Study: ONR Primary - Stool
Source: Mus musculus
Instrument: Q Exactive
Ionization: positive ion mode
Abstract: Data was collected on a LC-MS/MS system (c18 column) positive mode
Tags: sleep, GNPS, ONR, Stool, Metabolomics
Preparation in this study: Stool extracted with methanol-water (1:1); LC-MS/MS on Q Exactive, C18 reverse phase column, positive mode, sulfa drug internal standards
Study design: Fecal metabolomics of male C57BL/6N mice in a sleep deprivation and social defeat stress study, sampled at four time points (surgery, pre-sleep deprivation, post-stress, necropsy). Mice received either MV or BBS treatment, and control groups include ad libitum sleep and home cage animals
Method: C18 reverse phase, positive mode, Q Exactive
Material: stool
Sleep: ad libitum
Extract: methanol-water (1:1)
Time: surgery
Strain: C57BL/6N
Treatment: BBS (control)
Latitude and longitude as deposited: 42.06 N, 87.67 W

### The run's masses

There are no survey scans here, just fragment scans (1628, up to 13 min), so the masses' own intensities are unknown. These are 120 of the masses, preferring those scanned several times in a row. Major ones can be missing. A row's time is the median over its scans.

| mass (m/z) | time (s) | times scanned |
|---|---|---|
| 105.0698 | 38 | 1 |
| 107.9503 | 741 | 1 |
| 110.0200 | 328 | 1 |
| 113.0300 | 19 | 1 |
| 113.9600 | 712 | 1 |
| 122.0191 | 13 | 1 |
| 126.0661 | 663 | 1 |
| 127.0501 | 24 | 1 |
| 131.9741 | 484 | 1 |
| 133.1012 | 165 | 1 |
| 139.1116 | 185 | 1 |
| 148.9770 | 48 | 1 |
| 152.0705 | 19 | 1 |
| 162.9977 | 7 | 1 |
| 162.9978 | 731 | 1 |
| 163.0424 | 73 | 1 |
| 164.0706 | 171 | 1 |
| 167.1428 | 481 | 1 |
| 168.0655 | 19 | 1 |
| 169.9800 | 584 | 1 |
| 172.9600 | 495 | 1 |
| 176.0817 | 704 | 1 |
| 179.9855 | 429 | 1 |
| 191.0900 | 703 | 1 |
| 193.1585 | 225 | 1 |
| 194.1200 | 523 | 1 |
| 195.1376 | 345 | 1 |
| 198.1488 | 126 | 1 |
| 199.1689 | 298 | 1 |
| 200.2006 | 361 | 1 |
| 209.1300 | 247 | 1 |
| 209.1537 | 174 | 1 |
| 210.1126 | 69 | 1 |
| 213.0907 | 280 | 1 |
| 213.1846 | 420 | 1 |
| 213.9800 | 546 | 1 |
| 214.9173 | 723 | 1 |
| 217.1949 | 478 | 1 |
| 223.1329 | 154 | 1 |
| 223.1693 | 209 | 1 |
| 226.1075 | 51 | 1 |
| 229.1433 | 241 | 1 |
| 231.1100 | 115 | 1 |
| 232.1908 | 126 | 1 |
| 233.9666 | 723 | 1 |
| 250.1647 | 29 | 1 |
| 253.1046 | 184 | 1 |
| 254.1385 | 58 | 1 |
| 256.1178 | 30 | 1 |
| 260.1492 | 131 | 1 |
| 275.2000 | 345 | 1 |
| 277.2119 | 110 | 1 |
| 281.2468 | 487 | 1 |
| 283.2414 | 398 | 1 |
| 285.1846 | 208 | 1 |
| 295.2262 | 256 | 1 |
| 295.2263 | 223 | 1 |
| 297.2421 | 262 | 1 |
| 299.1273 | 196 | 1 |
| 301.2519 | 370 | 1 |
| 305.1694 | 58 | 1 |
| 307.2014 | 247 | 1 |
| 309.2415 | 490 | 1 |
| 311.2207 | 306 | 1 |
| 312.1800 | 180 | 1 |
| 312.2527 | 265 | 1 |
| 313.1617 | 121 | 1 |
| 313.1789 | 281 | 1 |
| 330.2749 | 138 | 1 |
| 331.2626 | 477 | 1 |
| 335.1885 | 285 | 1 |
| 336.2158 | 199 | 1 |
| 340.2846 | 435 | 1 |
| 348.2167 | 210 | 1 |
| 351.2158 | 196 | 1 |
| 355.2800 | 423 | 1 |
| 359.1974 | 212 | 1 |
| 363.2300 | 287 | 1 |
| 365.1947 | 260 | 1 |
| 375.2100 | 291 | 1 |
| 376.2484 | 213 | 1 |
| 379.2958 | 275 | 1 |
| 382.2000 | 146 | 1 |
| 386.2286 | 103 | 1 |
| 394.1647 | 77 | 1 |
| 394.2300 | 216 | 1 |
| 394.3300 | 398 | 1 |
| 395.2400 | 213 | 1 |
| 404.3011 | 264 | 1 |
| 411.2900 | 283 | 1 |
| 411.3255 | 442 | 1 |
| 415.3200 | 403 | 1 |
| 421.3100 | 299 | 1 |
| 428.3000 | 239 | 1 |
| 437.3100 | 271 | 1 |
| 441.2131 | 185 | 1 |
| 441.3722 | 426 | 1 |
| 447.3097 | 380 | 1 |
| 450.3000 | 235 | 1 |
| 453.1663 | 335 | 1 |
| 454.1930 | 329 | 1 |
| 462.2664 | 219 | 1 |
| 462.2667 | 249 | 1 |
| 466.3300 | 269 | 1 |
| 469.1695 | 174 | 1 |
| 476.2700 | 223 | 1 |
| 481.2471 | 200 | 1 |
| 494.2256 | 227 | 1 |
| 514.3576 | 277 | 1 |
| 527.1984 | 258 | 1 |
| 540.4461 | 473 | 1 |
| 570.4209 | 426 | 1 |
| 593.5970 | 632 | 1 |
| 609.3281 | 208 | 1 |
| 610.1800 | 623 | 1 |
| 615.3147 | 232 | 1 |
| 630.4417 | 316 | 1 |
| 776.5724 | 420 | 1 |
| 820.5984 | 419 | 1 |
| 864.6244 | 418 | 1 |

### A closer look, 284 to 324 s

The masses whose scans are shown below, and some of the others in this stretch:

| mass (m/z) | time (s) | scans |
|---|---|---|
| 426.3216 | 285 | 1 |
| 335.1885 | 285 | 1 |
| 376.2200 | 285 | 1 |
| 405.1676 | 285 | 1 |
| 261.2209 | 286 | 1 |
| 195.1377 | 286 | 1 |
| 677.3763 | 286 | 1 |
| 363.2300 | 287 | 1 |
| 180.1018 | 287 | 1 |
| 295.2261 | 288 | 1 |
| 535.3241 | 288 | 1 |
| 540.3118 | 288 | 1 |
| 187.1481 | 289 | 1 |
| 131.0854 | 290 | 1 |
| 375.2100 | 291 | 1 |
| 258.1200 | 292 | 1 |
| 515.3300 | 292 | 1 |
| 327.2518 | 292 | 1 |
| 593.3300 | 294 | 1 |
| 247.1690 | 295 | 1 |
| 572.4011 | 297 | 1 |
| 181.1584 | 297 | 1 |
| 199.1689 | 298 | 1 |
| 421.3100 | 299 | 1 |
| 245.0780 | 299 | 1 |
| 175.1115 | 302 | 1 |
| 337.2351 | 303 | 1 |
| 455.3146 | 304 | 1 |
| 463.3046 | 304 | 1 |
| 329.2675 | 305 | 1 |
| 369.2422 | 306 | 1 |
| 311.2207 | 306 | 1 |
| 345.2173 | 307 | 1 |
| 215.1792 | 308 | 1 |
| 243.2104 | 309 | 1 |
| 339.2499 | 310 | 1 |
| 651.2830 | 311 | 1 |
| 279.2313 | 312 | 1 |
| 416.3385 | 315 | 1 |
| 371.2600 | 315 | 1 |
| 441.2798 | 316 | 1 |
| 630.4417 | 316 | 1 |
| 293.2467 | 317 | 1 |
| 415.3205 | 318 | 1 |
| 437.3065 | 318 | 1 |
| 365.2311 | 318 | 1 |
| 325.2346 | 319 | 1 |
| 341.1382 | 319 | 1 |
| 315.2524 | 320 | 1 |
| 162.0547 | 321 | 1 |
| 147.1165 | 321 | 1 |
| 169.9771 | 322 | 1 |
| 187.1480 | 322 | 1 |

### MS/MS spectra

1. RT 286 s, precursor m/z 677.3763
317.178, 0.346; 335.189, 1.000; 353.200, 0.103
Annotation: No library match. Tentative formulas, best first: C37H54N2NaO8+, score 0.14.

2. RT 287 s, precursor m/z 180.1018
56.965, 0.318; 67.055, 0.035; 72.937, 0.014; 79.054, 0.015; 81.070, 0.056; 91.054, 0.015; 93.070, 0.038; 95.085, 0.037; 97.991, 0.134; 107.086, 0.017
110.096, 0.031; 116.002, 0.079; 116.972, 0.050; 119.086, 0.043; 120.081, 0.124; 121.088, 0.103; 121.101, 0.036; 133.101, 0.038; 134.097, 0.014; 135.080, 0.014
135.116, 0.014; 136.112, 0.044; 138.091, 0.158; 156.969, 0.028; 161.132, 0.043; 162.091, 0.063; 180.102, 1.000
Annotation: Composition C10H14NO2+; not identified further. (p = 0.99).
Annotated peaks:
67.055 = C5H7+ (loss of C5H7NO2)
79.054 = C6H7+ (loss of C4H7NO2)
81.070 = C6H9+ (loss of C4H5NO2)
91.054 = C7H7+ (loss of C3H7NO2)
93.070 = C7H9+ (loss of C3H5NO2)
95.085 = C7H11+ (loss of C3H3NO2)
107.086 = C8H11+ (loss of C2H3NO2)
110.096 = C7H12N+ (loss of C3H2O2)
119.086 = C9H11+ (loss of CH3NO2)
120.081 = C8H10N+ (loss of C2H4O2)
121.088 = C8H11N+•
121.101 = C9H13+ (loss of CHNO2)
134.097 = C9H12N+ (loss of CH2O2)
135.080 = C9H11O+ (loss of CH3NO)
136.112 = C9H14N+ (loss of CO2)
138.091 = C8H12NO+ (loss of C2H2O)
162.091 = C10H12NO+ (loss of H2O)
180.102 = C10H14NO2+ precursor

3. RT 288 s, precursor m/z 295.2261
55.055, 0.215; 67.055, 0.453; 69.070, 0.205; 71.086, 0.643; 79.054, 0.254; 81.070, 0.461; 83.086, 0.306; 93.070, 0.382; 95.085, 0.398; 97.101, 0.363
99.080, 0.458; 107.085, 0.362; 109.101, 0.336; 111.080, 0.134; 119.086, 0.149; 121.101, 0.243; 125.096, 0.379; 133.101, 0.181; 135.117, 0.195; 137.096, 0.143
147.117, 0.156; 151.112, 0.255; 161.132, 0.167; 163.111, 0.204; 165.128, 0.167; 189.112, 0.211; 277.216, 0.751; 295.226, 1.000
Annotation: Likely formula C18H30O3 ([M+H]+, ion C18H31O3+). (p = 0.95). Class: Fatty Acyls.
Annotated peaks:
55.055 = C4H7+
67.055 = C5H7+
69.070 = C5H9+
71.086 = C5H11+
79.054 = C6H7+
81.070 = C6H9+
83.086 = C6H11+
93.070 = C7H9+
95.085 = C7H11+
97.101 = C7H13+ (loss of C11H18O3)
99.080 = C6H11O+ (loss of C12H20O2)
107.085 = C8H11+ (loss of C10H20O3)
109.101 = C8H13+ (loss of C10H18O3)
111.080 = C7H11O+ (loss of C11H20O2)
119.086 = C9H11+ (loss of C9H20O3)
121.101 = C9H13+ (loss of C9H18O3)
125.096 = C8H13O+ (loss of C10H18O2)
133.101 = C10H13+ (loss of C8H18O3)
135.117 = C10H15+ (loss of C8H16O3)
137.096 = C9H13O+ (loss of C9H18O2)
147.117 = C11H15+ (loss of C7H16O3)
151.112 = C10H15O+ (loss of C8H16O2)
161.132 = C12H17+ (loss of C6H14O3)
163.111 = C11H15O+ (loss of C7H16O2)
165.128 = C11H17O+ (loss of C7H14O2)
277.216 = C18H29O2+ (loss of H2O)
295.226 = C18H31O3+ precursor

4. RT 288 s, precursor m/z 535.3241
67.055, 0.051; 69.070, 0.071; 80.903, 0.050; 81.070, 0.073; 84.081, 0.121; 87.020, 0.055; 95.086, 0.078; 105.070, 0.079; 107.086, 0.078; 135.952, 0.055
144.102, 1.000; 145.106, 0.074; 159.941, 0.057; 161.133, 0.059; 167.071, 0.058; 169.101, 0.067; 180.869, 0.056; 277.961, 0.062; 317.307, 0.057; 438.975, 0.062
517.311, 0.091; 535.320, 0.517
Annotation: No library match. No confident formula. Fragments with one fitting formula: 169.101 C13H13+, 144.102 C7H14NO2+, 107.086 C8H11+, 105.070 C8H9+, 95.086 C7H11+, 84.081 C5H10N+, 81.070 C6H9+, 69.070 C5H9+, 67.055 C5H7+.

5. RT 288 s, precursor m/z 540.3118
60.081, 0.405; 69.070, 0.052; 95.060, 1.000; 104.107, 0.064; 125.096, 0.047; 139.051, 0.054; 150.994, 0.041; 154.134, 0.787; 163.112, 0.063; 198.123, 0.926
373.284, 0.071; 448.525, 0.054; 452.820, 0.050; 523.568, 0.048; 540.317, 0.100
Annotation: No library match. No confident formula. Fragments with one fitting formula: 163.112 C11H15O+, 154.134 C8H16N3+, 139.051 C6H7N2O2+, 104.107 C5H14NO+, 95.060 C5H7N2+, 69.070 C5H9+, 60.081 C3H10N+.

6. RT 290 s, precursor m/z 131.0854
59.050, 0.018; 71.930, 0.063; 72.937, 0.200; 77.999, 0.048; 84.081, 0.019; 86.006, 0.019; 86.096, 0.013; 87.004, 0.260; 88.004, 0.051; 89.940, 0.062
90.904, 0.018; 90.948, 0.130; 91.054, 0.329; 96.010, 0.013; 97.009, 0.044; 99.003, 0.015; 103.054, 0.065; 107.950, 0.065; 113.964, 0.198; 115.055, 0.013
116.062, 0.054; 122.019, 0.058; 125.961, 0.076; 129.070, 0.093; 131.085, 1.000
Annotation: Ion formula probably C10H11+.

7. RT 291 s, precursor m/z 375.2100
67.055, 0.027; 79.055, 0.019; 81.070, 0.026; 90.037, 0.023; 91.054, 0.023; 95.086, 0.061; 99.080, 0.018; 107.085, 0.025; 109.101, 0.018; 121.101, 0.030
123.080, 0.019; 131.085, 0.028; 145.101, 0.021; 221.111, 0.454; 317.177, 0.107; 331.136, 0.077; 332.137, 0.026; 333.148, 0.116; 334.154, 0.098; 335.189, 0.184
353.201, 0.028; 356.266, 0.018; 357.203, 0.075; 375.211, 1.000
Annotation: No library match. No confident formula. Fragments with one fitting formula: 131.085 C10H11+, 121.101 C9H13+, 107.085 C8H11+, 95.086 C7H11+, 91.054 C7H7+, 81.070 C6H9+, 67.055 C5H7+.

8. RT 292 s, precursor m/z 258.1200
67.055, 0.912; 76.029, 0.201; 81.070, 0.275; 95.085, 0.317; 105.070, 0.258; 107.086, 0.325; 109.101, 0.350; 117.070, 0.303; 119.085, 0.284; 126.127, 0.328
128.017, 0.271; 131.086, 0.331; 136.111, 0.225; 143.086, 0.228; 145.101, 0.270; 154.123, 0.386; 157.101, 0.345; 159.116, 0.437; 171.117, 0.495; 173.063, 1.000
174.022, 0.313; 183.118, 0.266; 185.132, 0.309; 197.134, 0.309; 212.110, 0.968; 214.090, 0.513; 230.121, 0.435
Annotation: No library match. No confident formula. Fragments with one fitting formula: 154.123 C9H16NO+, 131.086 C10H11+, 126.127 C8H16N+, 119.085 C9H11+, 117.070 C9H9+, 109.101 C8H13+, 107.086 C8H11+, 105.070 C8H9+, 95.085 C7H11+, 81.070 C6H9+, 67.055 C5H7+.

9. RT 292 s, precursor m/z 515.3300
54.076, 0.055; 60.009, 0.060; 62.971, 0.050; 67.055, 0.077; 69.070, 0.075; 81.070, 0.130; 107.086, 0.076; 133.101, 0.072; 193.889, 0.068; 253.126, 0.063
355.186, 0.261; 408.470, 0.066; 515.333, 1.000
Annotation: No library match. No confident formula. Fragments with one fitting formula: 133.101 C10H13+, 107.086 C8H11+, 81.070 C6H9+, 69.070 C5H9+, 67.055 C5H7+.

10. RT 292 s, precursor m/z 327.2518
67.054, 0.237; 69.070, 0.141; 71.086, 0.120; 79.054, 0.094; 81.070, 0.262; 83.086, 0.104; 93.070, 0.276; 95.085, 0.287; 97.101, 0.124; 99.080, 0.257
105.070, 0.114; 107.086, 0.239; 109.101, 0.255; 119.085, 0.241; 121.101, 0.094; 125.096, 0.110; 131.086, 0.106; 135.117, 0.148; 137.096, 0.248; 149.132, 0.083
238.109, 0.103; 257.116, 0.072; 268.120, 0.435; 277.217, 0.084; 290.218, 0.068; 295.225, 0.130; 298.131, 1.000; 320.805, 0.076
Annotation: Likely formula C19H34O4 ([M+H]+, ion C19H35O4+). (p = 0.83).
Annotated peaks:
67.054 = C5H7+
69.070 = C5H9+
71.086 = C5H11+
79.054 = C6H7+
81.070 = C6H9+
83.086 = C6H11+
93.070 = C7H9+
95.085 = C7H11+
97.101 = C7H13+
99.080 = C6H11O+
105.070 = C8H9+
107.086 = C8H11+
109.101 = C8H13+
119.085 = C9H11+
121.101 = C9H13+
125.096 = C8H13O+
131.086 = C10H11+
135.117 = C10H15+ (loss of C9H20O4)
137.096 = C9H13O+ (loss of C10H22O3)
149.132 = C11H17+ (loss of C8H18O4)
277.217 = C18H29O2+
295.225 = C18H31O3+ (loss of CH4O)

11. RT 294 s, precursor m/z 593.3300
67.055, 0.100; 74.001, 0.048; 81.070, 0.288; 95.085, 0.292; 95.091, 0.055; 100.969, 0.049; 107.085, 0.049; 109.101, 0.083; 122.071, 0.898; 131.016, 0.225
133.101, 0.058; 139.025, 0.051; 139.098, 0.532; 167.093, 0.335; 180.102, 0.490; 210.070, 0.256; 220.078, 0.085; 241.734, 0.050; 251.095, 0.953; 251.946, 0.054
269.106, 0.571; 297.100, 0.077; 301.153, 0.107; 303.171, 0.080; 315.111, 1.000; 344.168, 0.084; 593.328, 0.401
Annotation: Ion formula probably C33H45N4O6+. This scan alone may not settle the call. (p = 0.56).
Annotated peaks:
67.055 = C5H7+
81.070 = C6H9+
95.085 = C7H11+
107.085 = C8H11+
109.101 = C8H13+
122.071 = C6H8N3+
133.101 = C10H13+
139.025 = C4H3N4O2+
139.098 = C6H11N4+
167.093 = C7H11N4O+
180.102 = C10H14NO2+
269.106 = C16H15NO3+•
301.153 = C14H23NO6+•
303.171 = C17H23N2O3+
315.111 = C20H15N2O2+
593.328 = C33H45N4O6+ precursor
Structure candidates for C33H44N4O6 [M+H]+, most likely first:
Urobilinogen, CCC1=C(C)C(Cc2[nH]c(Cc3[nH]c(CC4NC(=O)C(C)=C4CC)c(C)c3CCC(=O)O)c(CCC(=O)O)c2C)NC1=O, p=37%
CCC1=C(C)C(Cc2[nH]c(Cc3[nH]c(CC4NC(=O)C(CC)=C4C)c(C)c3CCC(=O)O)c(CCC(=O)O)c2C)NC1=O, p=3%
something else, p=60%

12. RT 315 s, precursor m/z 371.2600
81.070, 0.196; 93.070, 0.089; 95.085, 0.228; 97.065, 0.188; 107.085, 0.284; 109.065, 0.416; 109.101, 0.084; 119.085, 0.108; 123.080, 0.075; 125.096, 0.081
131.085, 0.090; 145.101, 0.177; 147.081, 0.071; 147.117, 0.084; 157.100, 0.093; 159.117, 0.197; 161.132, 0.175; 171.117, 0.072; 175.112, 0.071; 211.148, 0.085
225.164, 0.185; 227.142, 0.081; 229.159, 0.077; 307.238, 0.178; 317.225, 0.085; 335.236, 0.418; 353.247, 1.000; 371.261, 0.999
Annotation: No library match. No confident formula. Fragments with one fitting formula: 171.117 C13H15+, 161.132 C12H17+, 159.117 C12H15+, 147.117 C11H15+, 145.101 C11H13+, 131.085 C10H11+, 123.080 C8H11O+, 119.085 C9H11+, 109.101 C8H13+, 109.065 C7H9O+, 107.085 C8H11+, 97.065 C6H9O+, 95.085 C7H11+, 93.070 C7H9+, 81.070 C6H9+.

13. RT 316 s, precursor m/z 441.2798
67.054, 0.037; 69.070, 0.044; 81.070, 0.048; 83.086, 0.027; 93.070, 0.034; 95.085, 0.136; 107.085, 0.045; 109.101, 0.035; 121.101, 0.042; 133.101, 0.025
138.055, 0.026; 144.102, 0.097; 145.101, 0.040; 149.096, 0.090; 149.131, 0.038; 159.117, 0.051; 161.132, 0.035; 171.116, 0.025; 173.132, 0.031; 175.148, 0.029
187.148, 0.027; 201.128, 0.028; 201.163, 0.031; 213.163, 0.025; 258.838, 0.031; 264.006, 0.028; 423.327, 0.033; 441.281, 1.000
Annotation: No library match. Tentative formulas, best first: C19H41N2O9+, score 0.16. Fragments with one fitting formula: 173.132 C13H17+, 171.116 C13H15+, 161.132 C12H17+, 159.117 C12H15+, 149.096 C10H13O+, 145.101 C11H13+, 144.102 C7H14NO2+, 138.055 C7H8NO2+, 133.101 C10H13+, 121.101 C9H13+, 109.101 C8H13+, 107.085 C8H11+, 95.085 C7H11+, 93.070 C7H9+, 83.086 C6H11+, 81.070 C6H9+, 69.070 C5H9+, 67.054 C5H7+.

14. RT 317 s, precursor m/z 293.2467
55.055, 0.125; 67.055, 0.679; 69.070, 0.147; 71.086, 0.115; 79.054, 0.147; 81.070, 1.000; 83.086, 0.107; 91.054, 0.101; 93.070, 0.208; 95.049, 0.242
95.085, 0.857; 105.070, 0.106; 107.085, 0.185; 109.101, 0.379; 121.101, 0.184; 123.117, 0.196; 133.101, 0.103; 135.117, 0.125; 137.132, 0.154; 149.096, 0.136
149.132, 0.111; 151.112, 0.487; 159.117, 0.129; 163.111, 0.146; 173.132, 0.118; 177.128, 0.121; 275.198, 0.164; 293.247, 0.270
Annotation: Tentatively the lipid FA 18:3 methyl ester (C19H32O2, [M+H]+). (p = 0.83).
Annotated peaks:
55.055 = C4H7+
67.055 = C5H7+
69.070 = C5H9+
71.086 = C5H11+
79.054 = C6H7+
81.070 = C6H9+
83.086 = C6H11+
91.054 = C7H7+
93.070 = C7H9+
95.049 = C6H7O+ (loss of C13H26O)
95.085 = C7H11+ (loss of C12H22O2)
105.070 = C8H9+ (loss of C11H24O2)
107.085 = C8H11+ (loss of C11H22O2)
109.101 = C8H13+ (loss of C11H20O2)
121.101 = C9H13+ (loss of C10H20O2)
123.117 = C9H15+ (loss of C10H18O2)
133.101 = C10H13+ (loss of C9H20O2)
135.117 = C10H15+ (loss of C9H18O2)
137.132 = C10H17+ (loss of C9H16O2)
149.096 = C10H13O+ (loss of C9H20O)
149.132 = C11H17+ (loss of C8H16O2)
151.112 = C10H15O+ (loss of C9H18O)
159.117 = C12H15+
163.111 = C11H15O+ (loss of C8H18O)
177.128 = C12H17O+ (loss of C7H16O)
293.247 = C19H33O2+ precursor

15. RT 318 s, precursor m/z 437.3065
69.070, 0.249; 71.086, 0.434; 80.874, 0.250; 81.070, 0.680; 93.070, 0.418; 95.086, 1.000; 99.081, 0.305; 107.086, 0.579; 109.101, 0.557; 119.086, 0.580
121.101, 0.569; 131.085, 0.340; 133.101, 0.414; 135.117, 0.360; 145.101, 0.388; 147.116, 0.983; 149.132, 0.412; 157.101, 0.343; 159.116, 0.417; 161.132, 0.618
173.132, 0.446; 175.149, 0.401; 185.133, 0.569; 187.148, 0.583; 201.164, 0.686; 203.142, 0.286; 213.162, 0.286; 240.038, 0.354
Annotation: Ion formula probably C29H41O3+. This scan alone may not settle the call. (p = 0.82).
Annotated peaks:
69.070 = C5H9+
71.086 = C5H11+
81.070 = C6H9+
93.070 = C7H9+
95.086 = C7H11+
99.081 = C6H11O+
107.086 = C8H11+
109.101 = C8H13+
119.086 = C9H11+
121.101 = C9H13+
131.085 = C10H11+
133.101 = C10H13+
135.117 = C10H15+
145.101 = C11H13+
147.116 = C11H15+
149.132 = C11H17+
157.101 = C12H13+
159.116 = C12H15+
161.132 = C12H17+
173.132 = C13H17+
175.149 = C13H19+
185.133 = C14H17+
187.148 = C14H19+
201.164 = C15H21+
Structure candidates for C29H40O3 [M+H]+, most likely first:
CC(OC(=O)c1ccccc1)C1CCC2C3CC=C4CC(C)(O)CCC4(C)C3CCC12C, p=12%
CC1(C)CCCC2(C)C1CC(OC(=O)C=Cc1ccccc1)C13CCC(CC21)C(C)(O)C3, p=6%
CC1(C)CCCC2(COC(=O)C=Cc3ccccc3)C1CCC13CCC(CC12)C(C)(O)C3, p=6%
something else, p=76%

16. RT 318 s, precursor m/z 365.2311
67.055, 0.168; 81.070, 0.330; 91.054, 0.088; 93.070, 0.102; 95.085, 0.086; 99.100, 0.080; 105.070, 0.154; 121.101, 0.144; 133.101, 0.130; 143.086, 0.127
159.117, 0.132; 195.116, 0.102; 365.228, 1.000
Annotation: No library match. Tentative formulas, best first: C21H33O5+, score 0.83. Top candidate: [M+H]+ of C21H32O5. Under C21H33O5+: fragment formulas: 195.116 C15H15+, 159.117 C12H15+, 143.086 C11H11+, 133.101 C10H13+, 121.101 C9H13+, 105.070 C8H9+, 95.085 C7H11+, 93.070 C7H9+, 91.054 C7H7+, 81.070 C6H9+, 67.055 C5H7+.

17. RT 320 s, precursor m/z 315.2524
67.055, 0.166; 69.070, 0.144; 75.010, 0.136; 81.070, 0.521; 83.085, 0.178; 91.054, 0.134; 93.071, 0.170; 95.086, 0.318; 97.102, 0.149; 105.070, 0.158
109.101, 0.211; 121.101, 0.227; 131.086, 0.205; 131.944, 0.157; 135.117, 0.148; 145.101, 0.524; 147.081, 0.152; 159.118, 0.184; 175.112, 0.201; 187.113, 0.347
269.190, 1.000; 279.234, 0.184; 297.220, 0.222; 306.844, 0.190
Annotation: Composition C18H35O4+; not identified further. (p = 0.94).
Annotated peaks:
67.055 = C5H7+
69.070 = C5H9+
81.070 = C6H9+
83.085 = C6H11+
91.054 = C7H7+
93.071 = C7H9+
95.086 = C7H11+
97.102 = C7H13+
105.070 = C8H9+
109.101 = C8H13+
121.101 = C9H13+
131.086 = C10H11+
135.117 = C10H15+
145.101 = C11H13+
147.081 = C10H11O+
159.118 = C12H15+

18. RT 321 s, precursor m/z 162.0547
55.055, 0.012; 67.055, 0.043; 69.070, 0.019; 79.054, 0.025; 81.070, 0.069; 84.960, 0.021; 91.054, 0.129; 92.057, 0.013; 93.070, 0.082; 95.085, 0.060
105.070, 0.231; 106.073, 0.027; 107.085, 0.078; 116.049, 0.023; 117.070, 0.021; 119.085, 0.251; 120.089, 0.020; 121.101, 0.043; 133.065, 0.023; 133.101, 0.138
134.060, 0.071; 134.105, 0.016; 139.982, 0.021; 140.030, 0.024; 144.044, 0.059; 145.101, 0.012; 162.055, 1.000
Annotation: Likely formula C9H7NO2 ([M+H]+, ion C9H8NO2+).

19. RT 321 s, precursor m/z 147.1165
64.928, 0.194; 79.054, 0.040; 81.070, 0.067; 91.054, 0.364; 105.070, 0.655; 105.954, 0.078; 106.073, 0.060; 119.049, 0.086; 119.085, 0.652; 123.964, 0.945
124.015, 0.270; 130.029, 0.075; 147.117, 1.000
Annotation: Ion formula probably C11H15+. (p = 0.89).
Annotated peaks:
79.054 = C6H7+ (loss of C5H8)
81.070 = C6H9+ (loss of C5H6)
91.054 = C7H7+ (loss of C4H8)
105.070 = C8H9+ (loss of C3H6)
119.085 = C9H11+ (loss of C2H4)
147.117 = C11H15+ precursor

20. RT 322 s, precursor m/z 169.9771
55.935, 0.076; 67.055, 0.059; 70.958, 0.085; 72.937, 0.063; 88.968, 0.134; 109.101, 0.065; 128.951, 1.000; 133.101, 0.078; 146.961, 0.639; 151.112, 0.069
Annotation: Likely inorganic or metal-containing ion. (p = 0.80)

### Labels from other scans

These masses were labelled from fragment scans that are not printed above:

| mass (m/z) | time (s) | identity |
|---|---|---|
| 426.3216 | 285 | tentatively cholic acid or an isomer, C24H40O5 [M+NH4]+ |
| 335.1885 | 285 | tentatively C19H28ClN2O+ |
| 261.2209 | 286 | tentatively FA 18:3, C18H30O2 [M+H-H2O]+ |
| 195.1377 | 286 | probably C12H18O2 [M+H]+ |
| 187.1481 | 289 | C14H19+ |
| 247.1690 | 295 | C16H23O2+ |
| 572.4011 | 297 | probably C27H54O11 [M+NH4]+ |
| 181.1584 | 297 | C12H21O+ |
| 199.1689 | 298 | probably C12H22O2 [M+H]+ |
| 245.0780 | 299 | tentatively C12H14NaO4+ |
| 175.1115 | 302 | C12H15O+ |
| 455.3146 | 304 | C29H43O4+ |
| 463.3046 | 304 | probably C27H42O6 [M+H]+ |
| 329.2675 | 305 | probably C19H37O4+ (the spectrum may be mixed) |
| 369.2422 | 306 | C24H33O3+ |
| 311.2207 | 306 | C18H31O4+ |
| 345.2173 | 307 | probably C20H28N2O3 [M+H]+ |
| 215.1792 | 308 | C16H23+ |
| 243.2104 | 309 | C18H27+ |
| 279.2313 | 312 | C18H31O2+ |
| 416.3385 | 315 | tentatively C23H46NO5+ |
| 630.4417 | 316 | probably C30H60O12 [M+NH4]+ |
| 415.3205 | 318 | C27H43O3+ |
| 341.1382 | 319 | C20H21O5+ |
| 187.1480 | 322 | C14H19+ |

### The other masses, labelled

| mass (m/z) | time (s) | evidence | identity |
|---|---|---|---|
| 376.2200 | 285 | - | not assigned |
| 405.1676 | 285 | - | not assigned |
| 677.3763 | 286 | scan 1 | not assigned |
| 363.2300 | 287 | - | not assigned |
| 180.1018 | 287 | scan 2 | C10H14NO2+ |
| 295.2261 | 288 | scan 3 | probably C18H30O3 [M+H]+ |
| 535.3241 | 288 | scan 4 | not assigned |
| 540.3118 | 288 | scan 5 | not assigned |
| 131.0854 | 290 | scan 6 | tentatively C10H11+ |
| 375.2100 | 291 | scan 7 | not assigned |
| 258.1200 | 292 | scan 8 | not assigned |
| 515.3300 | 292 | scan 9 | not assigned |
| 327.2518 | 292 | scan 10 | probably C19H34O4 [M+H]+ |
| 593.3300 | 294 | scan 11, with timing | tentatively C33H45N4O6+, though it may just be [M+K]+ of the molecule that gives 572.4011 (C27H54O11) |
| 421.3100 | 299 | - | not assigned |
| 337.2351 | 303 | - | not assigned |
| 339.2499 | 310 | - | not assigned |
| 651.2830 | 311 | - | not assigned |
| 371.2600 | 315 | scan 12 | not assigned |
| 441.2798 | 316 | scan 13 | not assigned |
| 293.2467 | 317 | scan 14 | tentatively FA 18:3 methyl ester, C19H32O2 [M+H]+ |
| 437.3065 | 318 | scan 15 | tentatively C29H41O3+ |
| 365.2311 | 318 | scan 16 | not assigned |
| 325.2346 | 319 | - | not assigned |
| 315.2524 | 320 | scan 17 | C18H35O4+ |
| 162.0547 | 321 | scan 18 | probably C9H7NO2 [M+H]+ |
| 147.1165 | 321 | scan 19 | tentatively C11H15+ |
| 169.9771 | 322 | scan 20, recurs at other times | probably an inorganic or metal-containing ion (perhaps background, or a peak's tail) |